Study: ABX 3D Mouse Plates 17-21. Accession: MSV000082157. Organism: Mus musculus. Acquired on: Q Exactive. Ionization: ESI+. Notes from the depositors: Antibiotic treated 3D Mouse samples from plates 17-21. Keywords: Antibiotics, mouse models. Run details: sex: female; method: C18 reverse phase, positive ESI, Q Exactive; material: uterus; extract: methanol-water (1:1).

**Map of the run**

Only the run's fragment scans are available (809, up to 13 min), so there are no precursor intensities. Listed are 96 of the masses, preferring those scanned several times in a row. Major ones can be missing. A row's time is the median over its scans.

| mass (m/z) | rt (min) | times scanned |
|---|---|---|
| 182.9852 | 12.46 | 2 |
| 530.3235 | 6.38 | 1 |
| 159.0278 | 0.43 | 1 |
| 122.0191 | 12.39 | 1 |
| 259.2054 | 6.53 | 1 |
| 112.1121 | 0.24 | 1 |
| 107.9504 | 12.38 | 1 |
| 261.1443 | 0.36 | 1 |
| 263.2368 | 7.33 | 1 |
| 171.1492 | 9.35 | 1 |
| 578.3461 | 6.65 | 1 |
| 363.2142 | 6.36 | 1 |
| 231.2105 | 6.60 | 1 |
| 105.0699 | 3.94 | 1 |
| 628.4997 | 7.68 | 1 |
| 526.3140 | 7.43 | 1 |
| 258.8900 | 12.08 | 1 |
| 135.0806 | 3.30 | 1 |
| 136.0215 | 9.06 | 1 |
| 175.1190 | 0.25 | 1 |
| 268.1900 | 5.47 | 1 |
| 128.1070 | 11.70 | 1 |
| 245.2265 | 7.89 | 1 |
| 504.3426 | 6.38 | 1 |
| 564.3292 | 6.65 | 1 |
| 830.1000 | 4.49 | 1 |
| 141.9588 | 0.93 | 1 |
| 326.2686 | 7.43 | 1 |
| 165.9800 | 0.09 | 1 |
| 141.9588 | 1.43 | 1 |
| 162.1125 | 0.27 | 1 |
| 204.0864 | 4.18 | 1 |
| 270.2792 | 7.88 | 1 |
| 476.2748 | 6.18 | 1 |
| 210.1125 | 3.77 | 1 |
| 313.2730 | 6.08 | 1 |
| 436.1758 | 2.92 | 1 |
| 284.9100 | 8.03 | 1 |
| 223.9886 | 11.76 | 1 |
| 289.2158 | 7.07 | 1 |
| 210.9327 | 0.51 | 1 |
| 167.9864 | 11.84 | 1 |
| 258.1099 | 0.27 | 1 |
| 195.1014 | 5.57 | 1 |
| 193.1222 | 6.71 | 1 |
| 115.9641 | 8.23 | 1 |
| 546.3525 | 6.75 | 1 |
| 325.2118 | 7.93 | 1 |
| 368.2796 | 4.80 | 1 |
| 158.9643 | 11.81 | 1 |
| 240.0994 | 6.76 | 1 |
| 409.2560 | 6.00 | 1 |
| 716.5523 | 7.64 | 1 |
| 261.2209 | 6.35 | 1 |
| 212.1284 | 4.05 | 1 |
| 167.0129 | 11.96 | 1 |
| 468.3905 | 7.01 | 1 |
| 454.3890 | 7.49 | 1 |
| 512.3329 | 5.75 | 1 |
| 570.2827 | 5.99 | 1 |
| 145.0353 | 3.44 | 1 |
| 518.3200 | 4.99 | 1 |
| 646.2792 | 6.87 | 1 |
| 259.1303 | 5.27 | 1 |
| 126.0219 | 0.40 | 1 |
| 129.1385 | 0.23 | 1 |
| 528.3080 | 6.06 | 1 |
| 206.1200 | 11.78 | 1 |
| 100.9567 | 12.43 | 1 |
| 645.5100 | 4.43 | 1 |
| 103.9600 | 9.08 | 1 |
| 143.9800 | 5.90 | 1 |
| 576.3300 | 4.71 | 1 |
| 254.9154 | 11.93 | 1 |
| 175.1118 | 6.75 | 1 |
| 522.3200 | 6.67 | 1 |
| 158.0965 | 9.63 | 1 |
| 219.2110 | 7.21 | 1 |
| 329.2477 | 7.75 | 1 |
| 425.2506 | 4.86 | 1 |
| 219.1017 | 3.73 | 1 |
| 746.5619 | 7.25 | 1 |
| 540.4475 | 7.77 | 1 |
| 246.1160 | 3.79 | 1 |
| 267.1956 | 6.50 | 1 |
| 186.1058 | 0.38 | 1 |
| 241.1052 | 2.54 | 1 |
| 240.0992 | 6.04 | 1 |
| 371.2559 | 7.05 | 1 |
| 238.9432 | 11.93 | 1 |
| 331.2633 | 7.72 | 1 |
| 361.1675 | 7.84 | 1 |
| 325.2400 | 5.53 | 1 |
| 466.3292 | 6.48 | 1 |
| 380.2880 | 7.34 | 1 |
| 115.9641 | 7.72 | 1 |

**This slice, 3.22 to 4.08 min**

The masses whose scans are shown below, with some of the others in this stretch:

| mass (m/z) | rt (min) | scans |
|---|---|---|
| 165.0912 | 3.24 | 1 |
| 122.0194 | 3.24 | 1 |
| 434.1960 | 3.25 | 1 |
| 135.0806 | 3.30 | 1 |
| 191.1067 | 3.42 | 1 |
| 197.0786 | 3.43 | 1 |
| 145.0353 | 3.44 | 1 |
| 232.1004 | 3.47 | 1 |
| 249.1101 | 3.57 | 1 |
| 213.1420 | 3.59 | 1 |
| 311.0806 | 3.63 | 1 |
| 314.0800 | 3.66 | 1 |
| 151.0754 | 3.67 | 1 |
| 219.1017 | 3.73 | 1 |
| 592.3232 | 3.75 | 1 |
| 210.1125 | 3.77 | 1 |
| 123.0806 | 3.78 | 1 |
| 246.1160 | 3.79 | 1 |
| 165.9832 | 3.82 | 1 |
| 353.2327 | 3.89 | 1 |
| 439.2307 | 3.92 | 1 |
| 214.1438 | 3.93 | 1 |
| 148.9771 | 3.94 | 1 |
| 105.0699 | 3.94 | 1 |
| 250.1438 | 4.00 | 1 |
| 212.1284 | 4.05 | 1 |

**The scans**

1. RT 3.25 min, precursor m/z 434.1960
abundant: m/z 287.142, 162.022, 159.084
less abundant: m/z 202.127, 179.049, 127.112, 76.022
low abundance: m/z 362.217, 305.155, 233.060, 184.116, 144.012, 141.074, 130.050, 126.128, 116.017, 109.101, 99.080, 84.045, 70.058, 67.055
C18H32N3O7S+; most likely C18H31N3O7S as [M+H]+. No structure assigned. Class: Carboxylic acids and derivatives.
Fragment ions: 362.217 C17H32NO7+ (loss of CN2S) | 287.142 C13H23N2O3S+ | 202.127 C10H20NOS+ | 184.116 C10H18NS+ | 162.022 C5H8NO3S+ | 159.084 C8H15OS+ | 144.012 C5H6NO2S+ | 130.050 C5H8NO3+ | 127.112 C8H15O+ | 126.128 C8H16N+ | 116.017 C4H6NOS+ | 109.101 C8H13+ | 99.080 C6H11O+ | 84.045 C4H6NO+ | 76.022 C2H6NS+ | 67.055 C5H7+
Possible structures for C18H31N3O7S [M+H]+ (probability): CCCCCC(=O)CCSCC(NC(=O)CCC(N)C(=O)O)C(=O)NCC(=O)O (in silico): 0.21 | none of these: 0.79

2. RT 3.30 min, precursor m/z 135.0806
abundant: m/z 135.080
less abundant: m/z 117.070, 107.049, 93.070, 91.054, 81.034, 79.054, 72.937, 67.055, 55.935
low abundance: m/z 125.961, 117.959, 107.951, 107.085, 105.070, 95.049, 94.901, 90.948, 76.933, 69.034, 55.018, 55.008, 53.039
Ion formula C9H11O+; adduct and structure open.
Fragment ions: 135.080 C9H11O+ precursor | 117.070 C9H9+ (loss of H2O) | 107.085 C8H11+ (loss of CO) | 107.049 C7H7O+ (loss of C2H4) | 105.070 C8H9+ (loss of CH2O) | 95.049 C6H7O+ (loss of C3H4) | 93.070 C7H9+ (loss of C2H2O) | 91.054 C7H7+ (loss of C2H4O) | 81.034 C5H5O+ (loss of C4H6) | 79.054 C6H7+ (loss of C3H4O) | 69.034 C4H5O+ (loss of C5H6) | 67.055 C5H7+ (loss of C4H4O) | 55.018 C3H3O+ (loss of C6H8) | 53.039 C4H5+ (loss of C5H6O)

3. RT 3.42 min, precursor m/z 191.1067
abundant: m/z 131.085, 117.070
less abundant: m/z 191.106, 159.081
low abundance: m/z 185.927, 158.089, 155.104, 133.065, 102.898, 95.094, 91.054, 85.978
Ion formula C12H15O2+; adduct and structure open.
Fragment ions: 191.106 C12H15O2+ precursor | 159.081 C11H11O+ (loss of CH4O) | 133.065 C9H9O+ (loss of C3H6O) | 131.085 C10H11+ (loss of C2H4O2) | 117.070 C9H9+ (loss of C3H6O2) | 91.054 C7H7+

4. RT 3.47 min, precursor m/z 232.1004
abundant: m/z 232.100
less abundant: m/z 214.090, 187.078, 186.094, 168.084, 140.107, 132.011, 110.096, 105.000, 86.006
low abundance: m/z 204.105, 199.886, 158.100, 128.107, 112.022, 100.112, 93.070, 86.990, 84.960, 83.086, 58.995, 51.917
Tentative composition C10H18NO3S+.
Fragment ions: 232.100 C10H18NO3S+ precursor | 214.090 C10H16NO2S+ (loss of H2O) | 204.105 C9H18NO2S+ (loss of CO) | 187.078 C9H15O2S+ (loss of CH3NO) | 186.094 C9H16NOS+ (loss of CH2O2) | 168.084 C9H14NS+ (loss of CH2O2 + H2O) | 158.100 C8H16NS+ (loss of C2H2O3) | 140.107 C8H14NO+ (loss of C2H4O2S) | 132.011 C4H6NO2S+ | 128.107 C7H14NO+ | 112.022 C5H6NS+ | 110.096 C7H12N+ | 105.000 C3H5O2S+ | 100.112 C6H14N+ | 93.070 C7H9+ | 86.990 C3H3OS+ | 86.006 C3H4NS+ | 83.086 C6H11+ | 58.995 C2H3S+
Possible structures for C10H17NO3S [M+H]+ (probability): CCCCCC(=O)C1NC(C(=O)O)CS1 (in silico): 0.17 | none of these: 0.83

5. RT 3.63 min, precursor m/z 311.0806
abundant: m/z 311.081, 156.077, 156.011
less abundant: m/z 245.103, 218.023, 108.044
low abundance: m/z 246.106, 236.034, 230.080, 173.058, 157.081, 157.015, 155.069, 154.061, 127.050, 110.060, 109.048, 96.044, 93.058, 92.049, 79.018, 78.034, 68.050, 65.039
[M+H]+ of Sulfadimethoxine (C12H14N4O4S); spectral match. COc1cc(NS(=O)(=O)c2ccc(N)cc2)nc(OC)n1 Ambiguous: Sulfadoxine (COc1ncnc(NS(=O)(=O)c2ccc(N)cc2)c1OC) fits too. (Benzenoids > Benzene and substituted derivatives).
Fragment ions: 311.081 C12H15N4O4S+ precursor | 245.103 C12H13N4O2+ (loss of H2O2S) | 218.023 C6H8N3O4S+ (loss of C6H7N) | 156.077 C6H10N3O2+ | 156.011 C6H6NO2S+ | 154.061 C6H8N3O2+ | 127.050 C5H7N2O2+ | 110.060 C6H8NO+ | 108.044 C6H6NO+ | 92.049 C6H6N+ | 65.039 C5H5+

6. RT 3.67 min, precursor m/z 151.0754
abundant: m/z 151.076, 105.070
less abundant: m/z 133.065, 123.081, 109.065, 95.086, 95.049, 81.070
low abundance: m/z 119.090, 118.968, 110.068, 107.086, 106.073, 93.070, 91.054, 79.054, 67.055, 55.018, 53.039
Ion formula C9H11O2+; adduct and structure open.
Fragment ions: 151.076 C9H11O2+ precursor | 133.065 C9H9O+ (loss of H2O) | 123.081 C8H11O+ (loss of CO) | 109.065 C7H9O+ (loss of C2H2O) | 105.070 C8H9+ (loss of CH2O2) | 95.086 C7H11+ (loss of C2O2) | 95.049 C6H7O+ (loss of C3H4O) | 81.070 C6H9+ (loss of C3H2O2) | 79.054 C6H7+ (loss of C3H4O2) | 67.055 C5H7+ (loss of C4H4O2) | 55.018 C3H3O+ (loss of C6H8O)

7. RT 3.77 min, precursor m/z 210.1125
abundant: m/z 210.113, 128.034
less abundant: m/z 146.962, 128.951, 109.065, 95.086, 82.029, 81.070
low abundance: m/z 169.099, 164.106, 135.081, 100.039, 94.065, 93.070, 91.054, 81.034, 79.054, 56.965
Ion formula C11H16NO3+; adduct and structure open.
Fragment ions: 210.113 C11H16NO3+ precursor | 164.106 C10H14NO+ (loss of CH2O2) | 135.081 C9H11O+ (loss of C2H5NO2) | 128.034 C5H6NO3+ (loss of C6H10) | 109.065 C7H9O+ | 100.039 C4H6NO2+ | 95.086 C7H11+ | 94.065 C6H8N+ | 93.070 C7H9+ | 91.054 C7H7+ | 82.029 C4H4NO+ | 81.070 C6H9+ | 81.034 C5H5O+ | 79.054 C6H7+

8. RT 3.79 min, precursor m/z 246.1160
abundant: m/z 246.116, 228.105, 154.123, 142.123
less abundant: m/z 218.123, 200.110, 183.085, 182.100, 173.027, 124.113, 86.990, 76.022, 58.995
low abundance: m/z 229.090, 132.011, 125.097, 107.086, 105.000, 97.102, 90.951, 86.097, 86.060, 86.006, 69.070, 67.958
Ion formula C11H20NO3S+; adduct and structure open. Class: Carboxylic acids and derivatives.
Fragment ions: 246.116 C11H20NO3S+ precursor | 229.090 C11H17O3S+ (loss of NH3) | 228.105 C11H18NO2S+ (loss of H2O) | 200.110 C10H18NOS+ (loss of CH2O2) | 183.085 C10H15OS+ (loss of CH5NO2) | 182.100 C10H16NS+ (loss of CH2O2 + H2O) | 173.027 C7H9O3S+ (loss of C4H11N) | 154.123 C9H16NO+ (loss of C2H4O2S) | 142.123 C8H16NO+ | 132.011 C4H6NO2S+ | 125.097 C8H13O+ | 124.113 C8H14N+ | 107.086 C8H11+ | 105.000 C3H5O2S+ | 97.102 C7H13+ | 86.990 C3H3OS+ | 86.097 C5H12N+ | 86.060 C4H8NO+ | 86.006 C3H4NS+ | 76.022 C2H6NS+ | 69.070 C5H9+ | 58.995 C2H3S+

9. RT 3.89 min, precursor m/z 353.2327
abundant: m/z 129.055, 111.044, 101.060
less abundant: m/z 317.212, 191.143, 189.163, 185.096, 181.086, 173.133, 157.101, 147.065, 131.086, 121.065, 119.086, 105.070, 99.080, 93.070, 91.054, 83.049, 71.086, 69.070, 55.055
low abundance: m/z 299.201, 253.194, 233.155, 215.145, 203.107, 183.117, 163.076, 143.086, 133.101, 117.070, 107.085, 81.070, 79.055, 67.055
Ion formula C20H33O5+; adduct and structure open.
Fragment ions: 317.212 C20H29O3+ (loss of 2 H2O) | 299.201 C20H27O2+ (loss of 3 H2O) | 191.143 C13H19O+ | 189.163 C14H21+ | 185.096 C13H13O+ | 183.117 C14H15+ | 181.086 C10H13O3+ | 173.133 C13H17+ | 163.076 C10H11O2+ | 157.101 C12H13+ | 147.065 C6H11O4+ | 143.086 C11H11+ | 133.101 C10H13+ | 131.086 C10H11+ | 129.055 C6H9O3+ | 121.065 C8H9O+ | 119.086 C9H11+ | 117.070 C9H9+ | 111.044 C6H7O2+ | 107.085 C8H11+ | 105.070 C8H9+ | 101.060 C5H9O2+ | 99.080 C6H11O+ | 93.070 C7H9+ | 91.054 C7H7+ | 83.049 C5H7O+ | 81.070 C6H9+ | 79.055 C6H7+ | 71.086 C5H11+ | 69.070 C5H9+ | 67.055 C5H7+ | 55.055 C4H7+

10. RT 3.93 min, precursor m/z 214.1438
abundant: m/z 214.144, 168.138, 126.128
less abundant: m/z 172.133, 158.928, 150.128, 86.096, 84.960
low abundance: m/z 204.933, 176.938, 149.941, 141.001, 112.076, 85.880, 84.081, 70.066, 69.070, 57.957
C11H20NO3+; most likely C11H19NO3 as [M+H]+. No structure assigned. Class: Carboxylic acids and derivatives.
Fragment ions: 214.144 C11H20NO3+ precursor | 172.133 C9H18NO2+ (loss of C2H2O) | 168.138 C10H18NO+ (loss of CH2O2) | 150.128 C10H16N+ (loss of CH2O2 + H2O) | 126.128 C8H16N+ (loss of C3H4O3) | 86.096 C5H12N+ | 70.066 C4H8N+ | 69.070 C5H9+
Possible structures for C11H19NO3 [M+H]+ (probability): 4-methyl-2-[[(Z)-4-oxopent-2-en-2-yl]amino]pentanoic acid, CC(=O)C=C(C)NC(CC(C)C)C(=O)O: 0.18 | CCC(C)C(NC(C)=CC(C)=O)C(=O)O (in silico): 0.03 | none of these: 0.79

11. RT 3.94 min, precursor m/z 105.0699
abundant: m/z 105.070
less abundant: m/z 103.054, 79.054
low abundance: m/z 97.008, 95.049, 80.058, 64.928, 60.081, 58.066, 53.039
Ion formula C8H9+; adduct and structure open.
Fragment ions: 105.070 C8H9+ precursor | 79.054 C6H7+ (loss of C2H2) | 53.039 C4H5+ (loss of C4H4)

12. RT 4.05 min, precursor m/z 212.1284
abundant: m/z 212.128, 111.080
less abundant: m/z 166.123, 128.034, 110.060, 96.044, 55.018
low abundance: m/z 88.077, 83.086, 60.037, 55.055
Ion formula C11H18NO3+; adduct and structure open. Class: Carboxylic acids and derivatives.
Fragment ions: 212.128 C11H18NO3+ precursor | 166.123 C10H16NO+ (loss of CH2O2) | 128.034 C5H6NO3+ (loss of C6H12) | 111.080 C7H11O+ | 110.060 C6H8NO+ | 96.044 C5H6NO+ | 88.077 C4H10NO+ | 83.086 C6H11+ | 55.055 C4H7+ | 55.018 C3H3O+

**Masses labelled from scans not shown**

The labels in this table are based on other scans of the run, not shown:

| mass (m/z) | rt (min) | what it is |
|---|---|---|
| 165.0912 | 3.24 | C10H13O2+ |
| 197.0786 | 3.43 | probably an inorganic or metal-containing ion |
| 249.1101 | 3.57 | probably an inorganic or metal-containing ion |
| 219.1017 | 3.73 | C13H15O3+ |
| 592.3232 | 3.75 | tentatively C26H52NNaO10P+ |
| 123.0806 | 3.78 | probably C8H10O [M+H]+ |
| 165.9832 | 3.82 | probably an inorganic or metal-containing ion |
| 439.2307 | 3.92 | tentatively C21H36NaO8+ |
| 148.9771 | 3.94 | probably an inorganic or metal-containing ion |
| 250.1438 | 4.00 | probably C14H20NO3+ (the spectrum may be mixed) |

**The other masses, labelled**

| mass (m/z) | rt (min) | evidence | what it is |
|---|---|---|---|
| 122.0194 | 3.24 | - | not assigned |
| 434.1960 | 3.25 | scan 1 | probably C18H31N3O7S [M+H]+ |
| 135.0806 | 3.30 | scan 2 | C9H11O+ |
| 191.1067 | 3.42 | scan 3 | C12H15O2+ |
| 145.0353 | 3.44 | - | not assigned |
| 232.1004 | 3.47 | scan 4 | tentatively C10H18NO3S+ |
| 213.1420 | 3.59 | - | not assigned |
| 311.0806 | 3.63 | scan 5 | putatively Sulfadimethoxine or an isomer, C12H14N4O4S [M+H]+, often an added standard |
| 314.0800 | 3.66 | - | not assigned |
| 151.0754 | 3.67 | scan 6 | C9H11O2+ |
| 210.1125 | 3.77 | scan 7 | C11H16NO3+ |
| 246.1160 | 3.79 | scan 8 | C11H20NO3S+ |
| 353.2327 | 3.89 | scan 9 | C20H33O5+ |
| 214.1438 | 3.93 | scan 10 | probably C11H19NO3 [M+H]+ |
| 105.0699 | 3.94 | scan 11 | C8H9+ |
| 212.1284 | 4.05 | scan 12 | C11H18NO3+ |